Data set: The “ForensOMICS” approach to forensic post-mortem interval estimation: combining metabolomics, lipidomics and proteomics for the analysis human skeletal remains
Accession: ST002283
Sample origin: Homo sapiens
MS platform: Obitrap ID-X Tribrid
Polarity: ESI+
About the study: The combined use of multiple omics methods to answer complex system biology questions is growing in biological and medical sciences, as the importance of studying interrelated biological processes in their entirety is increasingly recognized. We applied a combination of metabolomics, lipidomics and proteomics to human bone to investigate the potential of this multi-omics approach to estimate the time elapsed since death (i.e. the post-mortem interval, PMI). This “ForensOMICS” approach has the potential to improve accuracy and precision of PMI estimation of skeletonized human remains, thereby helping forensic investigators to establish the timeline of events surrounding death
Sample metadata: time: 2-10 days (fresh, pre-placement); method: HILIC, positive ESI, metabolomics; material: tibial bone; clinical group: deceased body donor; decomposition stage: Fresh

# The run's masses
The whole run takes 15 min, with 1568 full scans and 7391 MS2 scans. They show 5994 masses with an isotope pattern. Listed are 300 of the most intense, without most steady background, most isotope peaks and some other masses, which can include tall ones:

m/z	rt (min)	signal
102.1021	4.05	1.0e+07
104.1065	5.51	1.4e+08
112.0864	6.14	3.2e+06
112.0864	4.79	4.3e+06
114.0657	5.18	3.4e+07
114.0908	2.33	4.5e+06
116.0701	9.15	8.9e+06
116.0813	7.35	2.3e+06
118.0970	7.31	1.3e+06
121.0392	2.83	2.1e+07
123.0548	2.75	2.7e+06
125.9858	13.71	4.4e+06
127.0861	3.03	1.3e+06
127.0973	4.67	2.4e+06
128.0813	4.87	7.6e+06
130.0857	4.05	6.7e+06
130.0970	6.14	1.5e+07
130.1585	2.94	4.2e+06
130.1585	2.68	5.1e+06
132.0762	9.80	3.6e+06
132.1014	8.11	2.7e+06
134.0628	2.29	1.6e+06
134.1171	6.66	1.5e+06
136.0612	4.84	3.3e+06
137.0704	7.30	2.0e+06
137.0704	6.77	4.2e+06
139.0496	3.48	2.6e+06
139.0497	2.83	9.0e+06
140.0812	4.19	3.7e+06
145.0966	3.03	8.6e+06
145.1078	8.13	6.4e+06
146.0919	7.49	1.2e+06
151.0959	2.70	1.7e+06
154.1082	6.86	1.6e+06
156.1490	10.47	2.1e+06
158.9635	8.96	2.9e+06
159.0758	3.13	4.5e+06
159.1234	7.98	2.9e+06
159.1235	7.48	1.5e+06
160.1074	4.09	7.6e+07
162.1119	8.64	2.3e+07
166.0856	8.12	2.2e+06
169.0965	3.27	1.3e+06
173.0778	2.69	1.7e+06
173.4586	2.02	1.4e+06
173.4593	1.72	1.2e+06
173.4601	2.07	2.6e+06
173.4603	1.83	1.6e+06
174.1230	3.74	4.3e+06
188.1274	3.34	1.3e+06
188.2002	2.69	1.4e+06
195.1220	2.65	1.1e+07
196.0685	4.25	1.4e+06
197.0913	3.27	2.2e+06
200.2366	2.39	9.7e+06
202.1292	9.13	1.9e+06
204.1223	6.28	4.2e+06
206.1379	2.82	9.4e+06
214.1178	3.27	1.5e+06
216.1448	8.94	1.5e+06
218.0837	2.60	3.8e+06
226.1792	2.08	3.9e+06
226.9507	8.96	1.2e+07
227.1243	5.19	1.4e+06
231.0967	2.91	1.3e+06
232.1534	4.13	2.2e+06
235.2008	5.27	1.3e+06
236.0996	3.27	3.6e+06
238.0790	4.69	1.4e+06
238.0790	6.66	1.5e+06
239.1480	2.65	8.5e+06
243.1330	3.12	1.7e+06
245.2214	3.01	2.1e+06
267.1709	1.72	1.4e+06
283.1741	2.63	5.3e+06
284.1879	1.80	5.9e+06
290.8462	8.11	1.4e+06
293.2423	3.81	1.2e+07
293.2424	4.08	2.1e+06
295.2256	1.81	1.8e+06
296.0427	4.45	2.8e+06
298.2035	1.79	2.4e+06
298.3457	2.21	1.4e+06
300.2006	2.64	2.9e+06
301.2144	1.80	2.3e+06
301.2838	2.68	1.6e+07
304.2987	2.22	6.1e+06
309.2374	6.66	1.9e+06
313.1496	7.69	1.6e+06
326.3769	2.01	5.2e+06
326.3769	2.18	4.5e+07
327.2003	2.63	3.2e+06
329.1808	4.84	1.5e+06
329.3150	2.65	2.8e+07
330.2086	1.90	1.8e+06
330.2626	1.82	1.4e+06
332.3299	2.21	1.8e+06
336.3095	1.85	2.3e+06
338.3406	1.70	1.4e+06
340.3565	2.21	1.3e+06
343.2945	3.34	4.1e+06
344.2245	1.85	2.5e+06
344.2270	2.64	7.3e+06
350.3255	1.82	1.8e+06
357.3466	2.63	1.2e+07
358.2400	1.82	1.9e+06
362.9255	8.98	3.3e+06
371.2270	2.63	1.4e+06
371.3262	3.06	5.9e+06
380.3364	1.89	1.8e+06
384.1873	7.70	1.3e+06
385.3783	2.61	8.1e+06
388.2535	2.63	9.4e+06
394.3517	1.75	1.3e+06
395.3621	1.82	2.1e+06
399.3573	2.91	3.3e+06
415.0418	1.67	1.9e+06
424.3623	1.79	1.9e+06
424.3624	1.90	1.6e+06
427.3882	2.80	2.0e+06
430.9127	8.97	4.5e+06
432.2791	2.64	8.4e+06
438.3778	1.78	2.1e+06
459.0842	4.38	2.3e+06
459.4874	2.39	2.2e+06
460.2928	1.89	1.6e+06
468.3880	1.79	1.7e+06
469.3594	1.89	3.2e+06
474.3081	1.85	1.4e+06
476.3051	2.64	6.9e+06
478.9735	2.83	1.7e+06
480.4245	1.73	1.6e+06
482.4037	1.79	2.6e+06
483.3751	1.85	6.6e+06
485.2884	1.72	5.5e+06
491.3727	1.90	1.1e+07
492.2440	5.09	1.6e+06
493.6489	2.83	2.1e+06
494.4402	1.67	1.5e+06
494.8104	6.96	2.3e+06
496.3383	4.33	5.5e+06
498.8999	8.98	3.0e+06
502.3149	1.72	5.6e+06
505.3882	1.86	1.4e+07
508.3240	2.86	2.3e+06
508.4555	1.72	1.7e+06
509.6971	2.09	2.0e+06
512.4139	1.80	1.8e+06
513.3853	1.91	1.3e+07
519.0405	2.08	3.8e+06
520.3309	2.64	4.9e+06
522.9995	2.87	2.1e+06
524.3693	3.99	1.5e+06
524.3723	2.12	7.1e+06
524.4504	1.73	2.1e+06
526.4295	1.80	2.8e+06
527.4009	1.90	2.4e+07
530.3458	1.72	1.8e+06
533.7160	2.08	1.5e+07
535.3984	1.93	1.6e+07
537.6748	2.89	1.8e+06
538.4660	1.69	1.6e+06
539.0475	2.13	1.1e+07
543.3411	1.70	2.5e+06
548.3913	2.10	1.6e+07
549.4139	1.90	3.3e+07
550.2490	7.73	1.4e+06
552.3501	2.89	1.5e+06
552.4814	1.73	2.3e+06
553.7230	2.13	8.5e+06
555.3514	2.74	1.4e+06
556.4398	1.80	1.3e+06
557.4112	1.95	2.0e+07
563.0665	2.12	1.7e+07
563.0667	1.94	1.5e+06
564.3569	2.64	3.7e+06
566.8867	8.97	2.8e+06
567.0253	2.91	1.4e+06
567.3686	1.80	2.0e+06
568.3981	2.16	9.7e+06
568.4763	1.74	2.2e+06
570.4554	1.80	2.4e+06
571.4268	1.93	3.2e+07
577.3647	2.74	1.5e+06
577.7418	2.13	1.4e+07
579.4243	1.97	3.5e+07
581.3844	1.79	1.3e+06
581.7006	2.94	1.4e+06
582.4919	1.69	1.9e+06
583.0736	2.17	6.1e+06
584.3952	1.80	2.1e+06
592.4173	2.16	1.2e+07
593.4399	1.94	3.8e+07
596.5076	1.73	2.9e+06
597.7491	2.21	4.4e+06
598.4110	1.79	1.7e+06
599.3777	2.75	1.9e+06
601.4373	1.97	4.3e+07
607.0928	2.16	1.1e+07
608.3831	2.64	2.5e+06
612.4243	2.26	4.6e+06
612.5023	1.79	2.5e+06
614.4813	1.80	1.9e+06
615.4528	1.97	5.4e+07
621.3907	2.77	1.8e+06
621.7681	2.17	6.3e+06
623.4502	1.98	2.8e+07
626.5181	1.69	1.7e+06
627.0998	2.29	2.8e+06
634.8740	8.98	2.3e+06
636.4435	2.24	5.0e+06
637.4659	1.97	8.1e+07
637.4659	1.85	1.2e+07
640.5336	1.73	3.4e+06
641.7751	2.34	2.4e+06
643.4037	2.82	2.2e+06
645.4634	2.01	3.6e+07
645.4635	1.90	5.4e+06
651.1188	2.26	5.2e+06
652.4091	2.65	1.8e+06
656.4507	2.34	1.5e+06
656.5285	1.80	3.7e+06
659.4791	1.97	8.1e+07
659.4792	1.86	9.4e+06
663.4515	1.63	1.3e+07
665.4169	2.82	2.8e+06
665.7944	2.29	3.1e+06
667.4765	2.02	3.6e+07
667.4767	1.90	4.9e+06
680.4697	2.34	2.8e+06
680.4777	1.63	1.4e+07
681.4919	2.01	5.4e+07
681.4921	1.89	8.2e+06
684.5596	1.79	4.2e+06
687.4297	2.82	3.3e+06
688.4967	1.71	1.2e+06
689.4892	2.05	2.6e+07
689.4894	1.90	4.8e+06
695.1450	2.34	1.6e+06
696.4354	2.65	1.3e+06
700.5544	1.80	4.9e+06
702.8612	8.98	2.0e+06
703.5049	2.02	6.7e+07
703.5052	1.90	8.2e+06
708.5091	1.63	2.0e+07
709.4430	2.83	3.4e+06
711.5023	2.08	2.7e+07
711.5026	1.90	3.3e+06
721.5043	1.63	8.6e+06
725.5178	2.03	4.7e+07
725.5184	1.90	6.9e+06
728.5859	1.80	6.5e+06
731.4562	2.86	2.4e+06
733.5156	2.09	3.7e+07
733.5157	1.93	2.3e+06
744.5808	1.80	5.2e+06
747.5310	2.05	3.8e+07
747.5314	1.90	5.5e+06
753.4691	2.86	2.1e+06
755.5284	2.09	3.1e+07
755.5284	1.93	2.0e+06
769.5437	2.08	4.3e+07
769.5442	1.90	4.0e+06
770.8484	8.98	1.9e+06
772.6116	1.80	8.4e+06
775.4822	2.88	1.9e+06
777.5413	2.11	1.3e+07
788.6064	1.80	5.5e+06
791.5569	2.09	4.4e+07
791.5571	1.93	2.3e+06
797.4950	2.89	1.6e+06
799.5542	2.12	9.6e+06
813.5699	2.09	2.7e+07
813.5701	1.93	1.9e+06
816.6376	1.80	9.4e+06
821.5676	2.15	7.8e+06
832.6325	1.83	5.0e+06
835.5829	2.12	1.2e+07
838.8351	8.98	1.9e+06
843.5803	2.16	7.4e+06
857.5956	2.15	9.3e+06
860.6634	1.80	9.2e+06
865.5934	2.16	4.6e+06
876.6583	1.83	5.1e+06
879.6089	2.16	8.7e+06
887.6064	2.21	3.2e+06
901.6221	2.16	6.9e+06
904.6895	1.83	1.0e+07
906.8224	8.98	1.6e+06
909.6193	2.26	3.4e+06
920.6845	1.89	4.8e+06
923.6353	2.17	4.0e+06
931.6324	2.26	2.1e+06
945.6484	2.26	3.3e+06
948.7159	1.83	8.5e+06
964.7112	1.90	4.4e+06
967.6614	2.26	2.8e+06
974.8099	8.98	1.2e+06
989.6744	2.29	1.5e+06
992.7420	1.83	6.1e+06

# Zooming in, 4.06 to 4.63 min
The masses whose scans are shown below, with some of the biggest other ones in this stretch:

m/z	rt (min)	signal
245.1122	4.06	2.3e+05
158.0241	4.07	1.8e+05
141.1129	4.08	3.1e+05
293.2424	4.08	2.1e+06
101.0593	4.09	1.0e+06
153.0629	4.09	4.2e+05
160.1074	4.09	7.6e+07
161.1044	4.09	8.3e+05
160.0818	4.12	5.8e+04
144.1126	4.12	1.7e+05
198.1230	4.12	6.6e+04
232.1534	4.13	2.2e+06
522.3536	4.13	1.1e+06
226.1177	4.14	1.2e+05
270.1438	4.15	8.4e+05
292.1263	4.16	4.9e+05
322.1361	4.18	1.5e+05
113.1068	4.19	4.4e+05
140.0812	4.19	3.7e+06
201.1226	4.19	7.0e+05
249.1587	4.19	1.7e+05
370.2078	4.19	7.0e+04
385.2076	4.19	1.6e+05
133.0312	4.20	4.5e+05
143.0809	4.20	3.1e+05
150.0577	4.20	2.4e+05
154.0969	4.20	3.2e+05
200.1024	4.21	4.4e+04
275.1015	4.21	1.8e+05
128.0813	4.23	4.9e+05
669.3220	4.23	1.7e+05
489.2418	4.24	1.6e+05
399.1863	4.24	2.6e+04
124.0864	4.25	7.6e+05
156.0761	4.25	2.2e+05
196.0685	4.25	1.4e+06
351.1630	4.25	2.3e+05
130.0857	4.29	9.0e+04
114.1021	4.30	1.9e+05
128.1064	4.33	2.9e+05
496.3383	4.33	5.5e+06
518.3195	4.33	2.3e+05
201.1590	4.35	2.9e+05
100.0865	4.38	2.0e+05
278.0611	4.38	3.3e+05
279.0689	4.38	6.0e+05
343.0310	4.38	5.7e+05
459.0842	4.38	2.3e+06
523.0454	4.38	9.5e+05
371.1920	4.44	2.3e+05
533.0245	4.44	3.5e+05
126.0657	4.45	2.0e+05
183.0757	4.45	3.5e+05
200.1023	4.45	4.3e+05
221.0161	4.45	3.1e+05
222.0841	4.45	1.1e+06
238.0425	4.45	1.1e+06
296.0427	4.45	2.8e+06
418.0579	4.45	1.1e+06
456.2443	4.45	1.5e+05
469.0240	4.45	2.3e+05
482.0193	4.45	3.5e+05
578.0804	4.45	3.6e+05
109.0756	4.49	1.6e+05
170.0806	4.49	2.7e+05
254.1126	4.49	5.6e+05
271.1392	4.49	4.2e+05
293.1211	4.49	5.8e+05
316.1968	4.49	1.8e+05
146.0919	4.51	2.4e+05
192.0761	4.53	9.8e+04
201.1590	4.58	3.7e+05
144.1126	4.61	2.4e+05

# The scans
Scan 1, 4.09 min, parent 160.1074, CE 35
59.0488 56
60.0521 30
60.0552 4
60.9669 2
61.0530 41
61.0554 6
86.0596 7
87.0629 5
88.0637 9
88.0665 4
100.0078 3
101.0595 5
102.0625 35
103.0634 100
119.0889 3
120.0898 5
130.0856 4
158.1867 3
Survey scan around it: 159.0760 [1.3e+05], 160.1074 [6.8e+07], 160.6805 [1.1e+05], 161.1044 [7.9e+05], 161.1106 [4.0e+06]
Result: Likely formula C6H13N3O2 ([M+H]+, ion C6H14N3O2+).

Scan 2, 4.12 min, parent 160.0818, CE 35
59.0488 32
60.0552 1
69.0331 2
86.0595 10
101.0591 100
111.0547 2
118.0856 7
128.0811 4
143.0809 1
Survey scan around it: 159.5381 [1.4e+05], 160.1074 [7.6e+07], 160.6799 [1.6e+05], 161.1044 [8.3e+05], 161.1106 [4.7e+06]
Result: No confident match or formula. The spectrum may be mixed.

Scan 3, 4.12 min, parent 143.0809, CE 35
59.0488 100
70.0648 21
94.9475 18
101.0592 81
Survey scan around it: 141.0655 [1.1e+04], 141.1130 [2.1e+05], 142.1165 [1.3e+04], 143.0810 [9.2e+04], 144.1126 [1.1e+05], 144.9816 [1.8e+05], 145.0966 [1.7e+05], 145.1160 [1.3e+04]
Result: Likely formula C6H10N2O2 ([M+H]+, ion C6H11N2O2+).
Peaks: 59.0488 C3H7O+ (loss of C3H4N2O); 70.0648 C4H8N+ (loss of C2H3NO2); 101.0592 C5H9O2+ (loss of CH2N2)

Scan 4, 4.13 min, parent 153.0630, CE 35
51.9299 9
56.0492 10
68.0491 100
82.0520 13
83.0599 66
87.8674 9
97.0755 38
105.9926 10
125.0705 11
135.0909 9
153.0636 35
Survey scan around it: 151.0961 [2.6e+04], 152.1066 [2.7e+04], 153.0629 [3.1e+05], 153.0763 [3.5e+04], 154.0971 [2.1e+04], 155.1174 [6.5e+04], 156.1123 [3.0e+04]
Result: The ion is C5H10N2NaO2+. This ion alone may not settle the call.
Peaks: 56.0492 C3H6N+ (loss of C2H4NNaO2); 68.0491 C4H6N+ (loss of CH4NNaO2); 83.0599 C4H7N2+ (loss of CH3NaO2); 153.0636 C5H10N2NaO2+ (precursor)

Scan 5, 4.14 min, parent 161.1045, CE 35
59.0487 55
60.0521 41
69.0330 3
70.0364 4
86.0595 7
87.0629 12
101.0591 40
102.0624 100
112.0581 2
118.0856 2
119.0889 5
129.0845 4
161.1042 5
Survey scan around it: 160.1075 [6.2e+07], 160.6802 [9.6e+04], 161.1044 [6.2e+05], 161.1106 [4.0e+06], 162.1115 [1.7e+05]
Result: No annotation. The spectrum may be mixed.

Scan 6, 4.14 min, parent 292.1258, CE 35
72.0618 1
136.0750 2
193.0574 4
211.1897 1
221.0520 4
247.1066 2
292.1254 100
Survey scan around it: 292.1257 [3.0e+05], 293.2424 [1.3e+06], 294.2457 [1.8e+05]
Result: The ion is C12H19N3NaO4+. A better scan would help confirm this.
Peaks: 136.0750 C8H10NO+; 193.0574 C7H10N2NaO3+ (loss of C5H9NO); 221.0520 C8H10N2NaO4+ (loss of C4H9N); 292.1254 C12H19N3NaO4+ (precursor)

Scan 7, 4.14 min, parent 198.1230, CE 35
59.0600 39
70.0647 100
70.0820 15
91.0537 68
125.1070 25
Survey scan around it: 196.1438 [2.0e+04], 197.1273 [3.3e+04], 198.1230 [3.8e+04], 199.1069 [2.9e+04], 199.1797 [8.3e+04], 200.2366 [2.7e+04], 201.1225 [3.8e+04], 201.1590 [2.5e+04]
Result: Ion formula probably C9H16N3O2+.
Peaks: 59.0600 C2H7N2+; 70.0647 C4H8N+; 91.0537 C7H7+; 125.1070 C7H13N2+ (loss of C2H3NO2)

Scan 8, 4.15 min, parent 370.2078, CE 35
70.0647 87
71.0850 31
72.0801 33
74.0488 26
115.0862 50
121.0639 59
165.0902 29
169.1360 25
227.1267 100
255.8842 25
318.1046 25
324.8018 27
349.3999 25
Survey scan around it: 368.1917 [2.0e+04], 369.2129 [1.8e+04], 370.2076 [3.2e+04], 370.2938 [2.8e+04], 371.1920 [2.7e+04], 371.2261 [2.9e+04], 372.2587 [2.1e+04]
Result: No confident match or formula.

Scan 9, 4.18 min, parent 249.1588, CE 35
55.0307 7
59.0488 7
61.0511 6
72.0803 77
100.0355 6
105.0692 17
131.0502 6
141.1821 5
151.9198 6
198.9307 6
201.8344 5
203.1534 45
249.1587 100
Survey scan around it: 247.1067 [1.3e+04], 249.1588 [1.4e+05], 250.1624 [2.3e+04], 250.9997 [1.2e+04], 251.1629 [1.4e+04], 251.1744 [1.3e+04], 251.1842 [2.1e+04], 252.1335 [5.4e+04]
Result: The ion is C14H21N2O2+.
Peaks: 59.0488 C3H7O+; 72.0803 C4H10N+; 105.0692 C8H9+; 203.1534 C13H19N2+ (loss of CH2O2); 249.1587 C14H21N2O2+ (precursor)

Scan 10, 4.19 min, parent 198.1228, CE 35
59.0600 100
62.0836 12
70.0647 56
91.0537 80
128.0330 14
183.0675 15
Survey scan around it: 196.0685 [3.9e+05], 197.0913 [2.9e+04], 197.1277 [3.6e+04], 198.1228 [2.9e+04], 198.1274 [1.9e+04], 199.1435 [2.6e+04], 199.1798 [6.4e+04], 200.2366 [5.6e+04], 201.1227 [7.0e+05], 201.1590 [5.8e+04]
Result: Ion formula probably C9H16N3O2+.
Peaks: 59.0600 C2H7N2+; 70.0647 C4H8N+; 91.0537 C7H7+

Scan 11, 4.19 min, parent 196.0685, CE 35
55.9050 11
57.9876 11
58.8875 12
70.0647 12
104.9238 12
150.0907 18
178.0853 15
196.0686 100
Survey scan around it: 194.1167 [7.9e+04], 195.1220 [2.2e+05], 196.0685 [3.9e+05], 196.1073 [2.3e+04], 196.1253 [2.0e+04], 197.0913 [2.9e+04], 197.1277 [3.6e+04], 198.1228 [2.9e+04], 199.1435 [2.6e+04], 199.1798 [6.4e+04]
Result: The ion is C6H11N3NaO3+. This ion alone may not settle the call.

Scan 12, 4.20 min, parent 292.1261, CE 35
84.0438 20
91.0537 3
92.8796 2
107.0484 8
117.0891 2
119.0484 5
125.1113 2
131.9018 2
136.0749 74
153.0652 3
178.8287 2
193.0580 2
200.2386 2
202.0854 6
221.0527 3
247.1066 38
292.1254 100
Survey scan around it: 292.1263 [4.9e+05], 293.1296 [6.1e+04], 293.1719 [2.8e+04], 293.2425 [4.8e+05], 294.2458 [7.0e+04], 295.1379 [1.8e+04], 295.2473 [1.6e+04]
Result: Likely formula C12H19N3O4 ([M+Na]+, ion C12H19N3NaO4+). Class: Carboxylic acids and derivatives. This ion alone may not settle the call.
Peaks: 84.0438 C4H6NO+; 107.0484 C7H7O+; 119.0484 C8H7O+; 136.0749 C8H10NO+; 153.0652 C7H9N2O2+; 202.0854 C12H12NO2+; 292.1254 C12H19N3NaO4+ (precursor)

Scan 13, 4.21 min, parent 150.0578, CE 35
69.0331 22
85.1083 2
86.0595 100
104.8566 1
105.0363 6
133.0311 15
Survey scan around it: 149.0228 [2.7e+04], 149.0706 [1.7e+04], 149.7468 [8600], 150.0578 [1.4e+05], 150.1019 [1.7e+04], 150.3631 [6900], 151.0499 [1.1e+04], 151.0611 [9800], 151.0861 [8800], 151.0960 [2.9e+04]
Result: Likely formula C5H11NO2S ([M+H]+, ion C5H12NO2S+).
Structure candidates for C5H11NO2S [M+H]+, most likely first: 4-methylsulfinylbutanamide, CS(=O)CCCC(N)=O, p=0.11; not listed, p=0.89
Peaks: 69.0331 C4H5O+; 86.0595 C4H8NO+ (loss of CH4OS); 105.0363 C4H9OS+ (loss of CH3NO); 133.0311 C5H9O2S+ (loss of NH3)

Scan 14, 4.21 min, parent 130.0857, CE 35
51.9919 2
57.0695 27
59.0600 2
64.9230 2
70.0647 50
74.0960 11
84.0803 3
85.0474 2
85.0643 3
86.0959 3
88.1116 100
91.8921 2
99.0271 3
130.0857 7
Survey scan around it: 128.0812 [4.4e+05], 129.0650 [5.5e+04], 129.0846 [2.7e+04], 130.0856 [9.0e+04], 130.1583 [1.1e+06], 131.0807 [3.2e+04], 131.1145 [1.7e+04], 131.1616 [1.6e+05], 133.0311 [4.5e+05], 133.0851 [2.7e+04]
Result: Likely formula C6H11NO2 ([M+H]+, ion C6H12NO2+). The spectrum may be mixed.

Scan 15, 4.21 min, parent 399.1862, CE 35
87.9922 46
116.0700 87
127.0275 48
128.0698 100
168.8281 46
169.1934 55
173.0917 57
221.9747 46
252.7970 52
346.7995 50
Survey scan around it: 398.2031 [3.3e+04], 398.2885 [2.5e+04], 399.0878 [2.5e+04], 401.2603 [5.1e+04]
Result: Ion formula probably C17H27N4O7+. A better scan would help confirm this.

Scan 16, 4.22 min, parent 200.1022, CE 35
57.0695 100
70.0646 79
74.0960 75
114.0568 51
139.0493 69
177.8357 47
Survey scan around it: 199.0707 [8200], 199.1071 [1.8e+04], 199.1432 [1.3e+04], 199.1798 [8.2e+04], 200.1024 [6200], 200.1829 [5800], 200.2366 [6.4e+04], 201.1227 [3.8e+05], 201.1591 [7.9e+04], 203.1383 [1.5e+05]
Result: Likely formula C8H13N3O3 ([M+H]+, ion C8H14N3O3+). Class: Carboxylic acids and derivatives. A better scan would help confirm this. The spectrum may be mixed.
Structure candidates for C8H13N3O3 [M+H]+, most likely first: 1-(2-formamidoacetyl)pyrrolidine-2-carboxamide, NC(=O)C1CCCN1C(=O)CNC=O, p=0.38; not listed, p=0.62
Peaks: 57.0695 C4H9+; 70.0646 C4H8N+; 74.0960 C4H12N+; 139.0493 C6H7N2O2+ (loss of C2H7NO)

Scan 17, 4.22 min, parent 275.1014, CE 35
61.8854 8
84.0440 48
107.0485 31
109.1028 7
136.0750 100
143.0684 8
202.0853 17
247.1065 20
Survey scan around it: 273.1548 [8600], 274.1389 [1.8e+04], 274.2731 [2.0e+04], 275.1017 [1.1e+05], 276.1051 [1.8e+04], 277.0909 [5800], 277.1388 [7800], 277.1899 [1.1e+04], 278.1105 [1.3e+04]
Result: Ion formula probably C14H15N2O4+.
Peaks: 84.0440 C4H6NO+; 107.0485 C7H7O+; 136.0750 C8H10NO+; 202.0853 C12H12NO2+ (loss of C2H3NO2); 247.1065 C13H15N2O3+ (loss of CO)

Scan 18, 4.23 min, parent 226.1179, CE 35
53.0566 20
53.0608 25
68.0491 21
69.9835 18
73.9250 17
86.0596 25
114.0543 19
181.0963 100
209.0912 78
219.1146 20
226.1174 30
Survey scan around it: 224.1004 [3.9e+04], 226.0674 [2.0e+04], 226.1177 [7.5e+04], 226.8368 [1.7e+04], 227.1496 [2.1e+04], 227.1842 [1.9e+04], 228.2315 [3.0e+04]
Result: Likely formula C10H15N3O3 ([M+H]+, ion C10H16N3O3+). Class: Carboxylic acids and derivatives.
Peaks: 68.0491 C4H6N+; 86.0596 C4H8NO+; 114.0543 C5H8NO2+; 181.0963 C9H13N2O2+ (loss of CH3NO); 209.0912 C10H13N2O3+ (loss of NH3); 226.1174 C10H16N3O3+ (precursor)

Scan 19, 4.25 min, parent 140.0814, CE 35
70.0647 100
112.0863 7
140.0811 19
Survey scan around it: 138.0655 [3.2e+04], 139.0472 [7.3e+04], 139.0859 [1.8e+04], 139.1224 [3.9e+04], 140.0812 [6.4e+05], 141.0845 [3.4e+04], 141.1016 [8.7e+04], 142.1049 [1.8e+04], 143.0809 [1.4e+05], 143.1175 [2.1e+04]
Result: Likely formula C6H9N3O ([M+H]+, ion C6H10N3O+).
Peaks: 70.0647 C4H8N+ (loss of C2H2N2O); 112.0863 C5H10N3+ (loss of CO); 140.0811 C6H10N3O+ (precursor)

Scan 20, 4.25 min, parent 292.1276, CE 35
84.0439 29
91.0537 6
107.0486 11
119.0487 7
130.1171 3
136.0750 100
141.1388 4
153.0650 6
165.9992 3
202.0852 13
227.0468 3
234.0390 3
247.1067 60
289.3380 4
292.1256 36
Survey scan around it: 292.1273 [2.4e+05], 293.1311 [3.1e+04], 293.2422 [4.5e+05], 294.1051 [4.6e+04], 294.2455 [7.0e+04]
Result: Ion formula probably C14H18N3O4+.
Peaks: 84.0439 C4H6NO+; 91.0537 C7H7+; 107.0486 C7H7O+; 119.0487 C8H7O+; 136.0750 C8H10NO+; 153.0650 C7H9N2O2+; 202.0852 C12H12NO2+ (loss of C2H6N2O2); 247.1067 C13H15N2O3+ (loss of CH3NO); 292.1256 C14H18N3O4+ (precursor)

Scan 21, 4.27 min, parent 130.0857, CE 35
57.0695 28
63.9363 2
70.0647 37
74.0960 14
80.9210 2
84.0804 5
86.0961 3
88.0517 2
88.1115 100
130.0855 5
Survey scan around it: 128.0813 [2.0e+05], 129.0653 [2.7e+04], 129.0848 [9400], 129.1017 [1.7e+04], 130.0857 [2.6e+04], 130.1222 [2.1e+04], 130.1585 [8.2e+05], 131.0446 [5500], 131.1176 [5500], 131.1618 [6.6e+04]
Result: The ion is C6H12NO2+. A better scan would help confirm this. The spectrum may be mixed.

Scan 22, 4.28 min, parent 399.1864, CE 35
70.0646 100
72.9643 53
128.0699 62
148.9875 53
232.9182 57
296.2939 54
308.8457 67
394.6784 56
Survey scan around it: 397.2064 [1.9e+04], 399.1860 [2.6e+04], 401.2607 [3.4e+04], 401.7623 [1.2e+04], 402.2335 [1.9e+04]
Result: Ion formula probably C17H27N4O7+. A better scan would help confirm this. Some main peaks are unassigned, so the spectrum may be mixed.

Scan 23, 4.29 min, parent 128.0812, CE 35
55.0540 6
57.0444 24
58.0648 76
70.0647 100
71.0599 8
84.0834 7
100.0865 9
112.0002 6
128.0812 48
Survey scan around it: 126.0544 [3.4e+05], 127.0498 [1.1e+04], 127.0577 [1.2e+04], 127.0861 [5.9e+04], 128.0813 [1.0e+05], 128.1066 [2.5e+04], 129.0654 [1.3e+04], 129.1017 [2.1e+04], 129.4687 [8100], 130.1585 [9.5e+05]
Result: Likely formula C5H9N3O ([M+H]+, ion C5H10N3O+).
Peaks: 55.0540 C4H7+ (loss of CH3N3O); 57.0444 C2H5N2+ (loss of C3H5NO); 58.0648 C3H8N+ (loss of C2H2N2O); 70.0647 C4H8N+ (loss of CH2N2O); 71.0599 C3H7N2+ (loss of C2H3NO); 100.0865 C4H10N3+ (loss of CO); 128.0812 C5H10N3O+ (precursor)

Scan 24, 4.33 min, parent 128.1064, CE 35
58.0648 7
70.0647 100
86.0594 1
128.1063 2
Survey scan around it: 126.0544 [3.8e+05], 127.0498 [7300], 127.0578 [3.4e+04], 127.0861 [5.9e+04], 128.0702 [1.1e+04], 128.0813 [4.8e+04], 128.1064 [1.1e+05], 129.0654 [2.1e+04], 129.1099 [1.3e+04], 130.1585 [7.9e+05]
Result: Likely formula C7H13NO ([M+H]+, ion C7H14NO+).
Peaks: 58.0648 C3H8N+ (loss of C4H6O); 70.0647 C4H8N+ (loss of C3H6O); 128.1063 C7H14NO+ (precursor)

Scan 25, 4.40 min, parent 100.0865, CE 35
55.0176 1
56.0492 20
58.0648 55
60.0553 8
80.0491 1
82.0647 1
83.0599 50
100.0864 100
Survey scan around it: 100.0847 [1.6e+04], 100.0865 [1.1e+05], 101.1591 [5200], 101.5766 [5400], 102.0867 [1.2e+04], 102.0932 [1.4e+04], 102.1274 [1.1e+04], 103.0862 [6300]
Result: The ion is C4H10N3+.
Peaks: 56.0492 C3H6N+ (loss of CH4N2); 58.0648 C3H8N+ (loss of CH2N2); 83.0599 C4H7N2+ (loss of NH3); 100.0864 C4H10N3+ (precursor)

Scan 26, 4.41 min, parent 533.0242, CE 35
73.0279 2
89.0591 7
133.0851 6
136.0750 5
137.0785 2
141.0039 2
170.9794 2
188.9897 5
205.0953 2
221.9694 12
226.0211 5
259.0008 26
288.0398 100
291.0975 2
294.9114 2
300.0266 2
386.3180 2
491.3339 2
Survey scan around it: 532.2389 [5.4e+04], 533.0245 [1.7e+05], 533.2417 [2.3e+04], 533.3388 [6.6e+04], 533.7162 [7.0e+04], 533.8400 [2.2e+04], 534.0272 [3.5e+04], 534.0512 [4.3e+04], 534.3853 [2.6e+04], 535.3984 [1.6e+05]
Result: No confident match or formula.

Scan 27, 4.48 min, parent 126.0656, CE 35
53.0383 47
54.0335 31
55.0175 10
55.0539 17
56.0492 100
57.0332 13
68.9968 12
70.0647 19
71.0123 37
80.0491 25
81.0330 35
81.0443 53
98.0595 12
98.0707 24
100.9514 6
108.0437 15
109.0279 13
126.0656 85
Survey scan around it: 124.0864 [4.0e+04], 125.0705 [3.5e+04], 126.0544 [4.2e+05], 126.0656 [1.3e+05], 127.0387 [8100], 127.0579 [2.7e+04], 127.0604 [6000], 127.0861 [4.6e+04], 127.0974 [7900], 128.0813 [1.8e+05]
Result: Likely formula C5H7N3O ([M+H]+, ion C5H8N3O+).
Peaks: 53.0383 C4H5+ (loss of CH3N3O); 54.0335 C3H4N+ (loss of C2H4N2O); 55.0175 C3H3O+ (loss of C2H5N3); 55.0539 C4H7+ (loss of CHN3O); 56.0492 C3H6N+ (loss of C2H2N2O); 57.0332 C3H5O+ (loss of C2H3N3); 70.0647 C4H8N+ (loss of CN2O); 81.0443 C4H5N2+ (loss of CH3NO); 98.0707 C4H8N3+ (loss of CO); 126.0656 C5H8N3O+ (precursor)

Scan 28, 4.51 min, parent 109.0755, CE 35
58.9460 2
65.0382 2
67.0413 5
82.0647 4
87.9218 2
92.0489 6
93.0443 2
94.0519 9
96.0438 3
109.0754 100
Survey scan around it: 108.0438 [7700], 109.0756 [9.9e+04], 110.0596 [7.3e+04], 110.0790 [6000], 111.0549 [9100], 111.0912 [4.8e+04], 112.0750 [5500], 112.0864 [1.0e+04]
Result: Likely formula C6H8N2 ([M+H]+, ion C6H9N2+). Class: Pyridines and derivatives.
Structure candidates for C6H8N2 [M+H]+, most likely first: 1-methylpyridin-4(1H)-imine, Cn1ccc(=N)cc1, p=0.25; not listed, p=0.75
Peaks: 65.0382 C5H5+ (loss of CH4N2); 82.0647 C5H8N+ (loss of HCN); 92.0489 C6H6N+ (loss of NH3); 93.0443 C5H5N2+ (loss of CH4); 94.0519 C5H6N2+•; 109.0754 C6H9N2+ (precursor)

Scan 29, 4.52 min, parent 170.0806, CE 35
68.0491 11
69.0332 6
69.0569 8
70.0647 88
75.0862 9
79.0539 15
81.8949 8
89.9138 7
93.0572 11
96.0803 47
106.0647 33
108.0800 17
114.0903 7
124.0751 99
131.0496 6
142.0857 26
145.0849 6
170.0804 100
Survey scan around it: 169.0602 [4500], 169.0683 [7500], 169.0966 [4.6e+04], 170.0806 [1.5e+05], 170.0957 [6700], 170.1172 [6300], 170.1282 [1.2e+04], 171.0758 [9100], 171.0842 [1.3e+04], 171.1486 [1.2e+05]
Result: The ion is C8H12NO3+.
Structure candidates for C8H11NO3 [M+H]+, most likely first: CC1OC(=O)C2CCCN2C1=O, p=0.13; not listed, p=0.87
Peaks: 68.0491 C4H6N+; 69.0332 C4H5O+; 70.0647 C4H8N+; 79.0539 C6H7+ (loss of C2H5NO3); 93.0572 C6H7N+•; 96.0803 C6H10N+ (loss of C2H2O3); 106.0647 C7H8N+ (loss of CH2O2 + H2O); 108.0800 C7H10N+ (loss of CH2O3); 114.0903 C6H12NO+ (loss of C2O2); 124.0751 C7H10NO+ (loss of CH2O2); 142.0857 C7H12NO2+ (loss of CO); 170.0804 C8H12NO3+ (precursor)

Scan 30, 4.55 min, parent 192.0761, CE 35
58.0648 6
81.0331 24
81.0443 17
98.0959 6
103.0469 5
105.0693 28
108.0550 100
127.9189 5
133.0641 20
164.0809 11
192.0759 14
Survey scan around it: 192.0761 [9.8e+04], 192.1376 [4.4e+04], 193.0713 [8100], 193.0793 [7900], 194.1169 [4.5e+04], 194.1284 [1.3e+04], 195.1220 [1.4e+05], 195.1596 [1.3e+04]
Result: The ion is C9H10N3O2+.
Peaks: 81.0331 C5H5O+; 81.0443 C4H5N2+; 105.0693 C8H9+ (loss of CHN3O2); 108.0550 C5H6N3+ (loss of C4H4O2); 164.0809 C8H10N3O+ (loss of CO); 192.0759 C9H10N3O2+ (precursor)

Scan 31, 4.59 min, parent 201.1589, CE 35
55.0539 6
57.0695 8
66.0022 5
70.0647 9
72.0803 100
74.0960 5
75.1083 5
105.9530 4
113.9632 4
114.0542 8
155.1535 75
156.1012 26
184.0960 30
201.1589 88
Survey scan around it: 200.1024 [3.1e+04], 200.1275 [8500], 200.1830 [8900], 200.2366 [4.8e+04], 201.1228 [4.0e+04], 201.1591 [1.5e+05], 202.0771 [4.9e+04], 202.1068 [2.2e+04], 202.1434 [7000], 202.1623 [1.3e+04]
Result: The ion is C10H21N2O2+.
Peaks: 55.0539 C4H7+; 57.0695 C4H9+; 70.0647 C4H8N+; 72.0803 C4H10N+; 74.0960 C4H12N+; 114.0542 C5H8NO2+ (loss of C5H13N); 155.1535 C9H19N2+ (loss of CH2O2); 156.1012 C8H14NO2+ (loss of C2H7N); 201.1589 C10H21N2O2+ (precursor)

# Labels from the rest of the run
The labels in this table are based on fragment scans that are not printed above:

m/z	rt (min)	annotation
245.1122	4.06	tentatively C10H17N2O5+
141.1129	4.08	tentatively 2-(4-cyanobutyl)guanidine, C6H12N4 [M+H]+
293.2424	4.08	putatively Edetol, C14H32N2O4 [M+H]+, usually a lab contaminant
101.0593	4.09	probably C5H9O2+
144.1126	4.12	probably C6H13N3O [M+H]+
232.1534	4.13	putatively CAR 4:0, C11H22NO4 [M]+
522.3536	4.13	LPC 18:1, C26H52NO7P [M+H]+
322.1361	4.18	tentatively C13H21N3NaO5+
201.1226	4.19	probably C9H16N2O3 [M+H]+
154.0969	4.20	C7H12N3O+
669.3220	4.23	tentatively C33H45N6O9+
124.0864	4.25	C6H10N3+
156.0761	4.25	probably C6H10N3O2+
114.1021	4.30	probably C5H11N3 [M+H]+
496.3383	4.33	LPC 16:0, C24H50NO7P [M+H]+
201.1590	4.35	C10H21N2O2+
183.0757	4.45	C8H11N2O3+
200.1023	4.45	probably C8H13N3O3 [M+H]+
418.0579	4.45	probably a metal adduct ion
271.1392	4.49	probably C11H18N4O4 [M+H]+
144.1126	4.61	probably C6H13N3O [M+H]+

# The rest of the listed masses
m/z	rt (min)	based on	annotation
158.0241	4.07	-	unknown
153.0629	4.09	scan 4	probably C5H10N2NaO2+
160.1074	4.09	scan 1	probably C6H13N3O2 [M+H]+
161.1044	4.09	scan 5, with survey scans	probably an isotope peak of 160.1074
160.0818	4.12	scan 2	unknown
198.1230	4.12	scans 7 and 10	tentatively C9H16N3O2+
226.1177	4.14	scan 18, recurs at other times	probably C10H15N3O3 [M+H]+ (perhaps background, or a peak's tail)
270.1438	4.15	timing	probably [M+H]+ of the molecule that gives 292.1263 (C12H19N3O4)
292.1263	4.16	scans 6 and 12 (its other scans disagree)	probably C12H19N3O4 [M+Na]+
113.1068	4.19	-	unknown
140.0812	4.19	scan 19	probably C6H9N3O [M+H]+
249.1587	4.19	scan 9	C14H21N2O2+
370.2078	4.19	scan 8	unknown
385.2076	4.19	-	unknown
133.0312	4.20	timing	probably [M+H-NH3]+ of the molecule that gives 150.0577 (C5H11NO2S)
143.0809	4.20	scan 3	probably C6H10N2O2 [M+H]+
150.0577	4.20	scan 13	probably C5H11NO2S [M+H]+
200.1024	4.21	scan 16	probably C8H13N3O3 [M+H]+ (the spectrum may be mixed)
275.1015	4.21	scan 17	tentatively C14H15N2O4+
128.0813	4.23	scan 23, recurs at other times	probably C5H9N3O [M+H]+ (perhaps background, or a peak's tail)
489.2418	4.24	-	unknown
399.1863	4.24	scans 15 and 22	tentatively C17H27N4O7+
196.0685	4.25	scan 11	probably C6H11N3NaO3+
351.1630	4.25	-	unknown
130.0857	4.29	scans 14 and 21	probably C6H11NO2 [M+H]+ (the spectrum may be mixed)
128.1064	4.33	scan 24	probably C7H13NO [M+H]+
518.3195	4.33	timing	probably [M+Na]+ of the molecule that gives 496.3383 (LPC 16:0)
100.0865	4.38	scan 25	C4H10N3+
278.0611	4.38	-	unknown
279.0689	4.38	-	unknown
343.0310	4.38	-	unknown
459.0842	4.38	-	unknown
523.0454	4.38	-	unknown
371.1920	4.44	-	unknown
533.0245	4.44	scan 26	unknown
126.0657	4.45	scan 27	probably C5H7N3O [M+H]+
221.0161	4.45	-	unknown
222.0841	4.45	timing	probably [M+Na]+ of the molecule that gives 200.1023 (C8H13N3O3)
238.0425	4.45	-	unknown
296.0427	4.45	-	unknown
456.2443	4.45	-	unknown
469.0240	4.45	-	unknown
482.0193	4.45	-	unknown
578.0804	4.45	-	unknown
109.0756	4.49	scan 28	probably C6H8N2 [M+H]+
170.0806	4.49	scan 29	C8H12NO3+
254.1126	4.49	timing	probably [M+H-NH3]+ of the molecule that gives 271.1392 (C11H18N4O4)
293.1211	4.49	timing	probably [M+Na]+ of the molecule that gives 271.1392 (C11H18N4O4)
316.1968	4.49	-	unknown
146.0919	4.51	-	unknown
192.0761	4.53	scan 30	C9H10N3O2+
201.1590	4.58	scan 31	C10H21N2O2+

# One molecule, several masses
- At 4.16 min, 2 masses probably come from one molecule, C12H19N3O4: 292.1263 [M+Na]+ and 270.1438 [M+H]+.
- At 4.20 min, 2 masses probably come from one molecule, C5H11NO2S: 150.0577 [M+H]+ and 133.0312 [M+H-NH3]+.
- At 4.33 min, 2 masses probably come from one molecule, LPC 16:0 (C24H50NO7P): 496.3383 [M+H]+ and 518.3195 [M+Na]+.
- At 4.45 min, 2 masses probably come from one molecule, C8H13N3O3: 200.1023 [M+H]+ and 222.0841 [M+Na]+.
- At 4.49 min, 3 masses probably come from one molecule, C11H18N4O4: 271.1392 [M+H]+, 293.1211 [M+Na]+ and 254.1126 [M+H-NH3]+.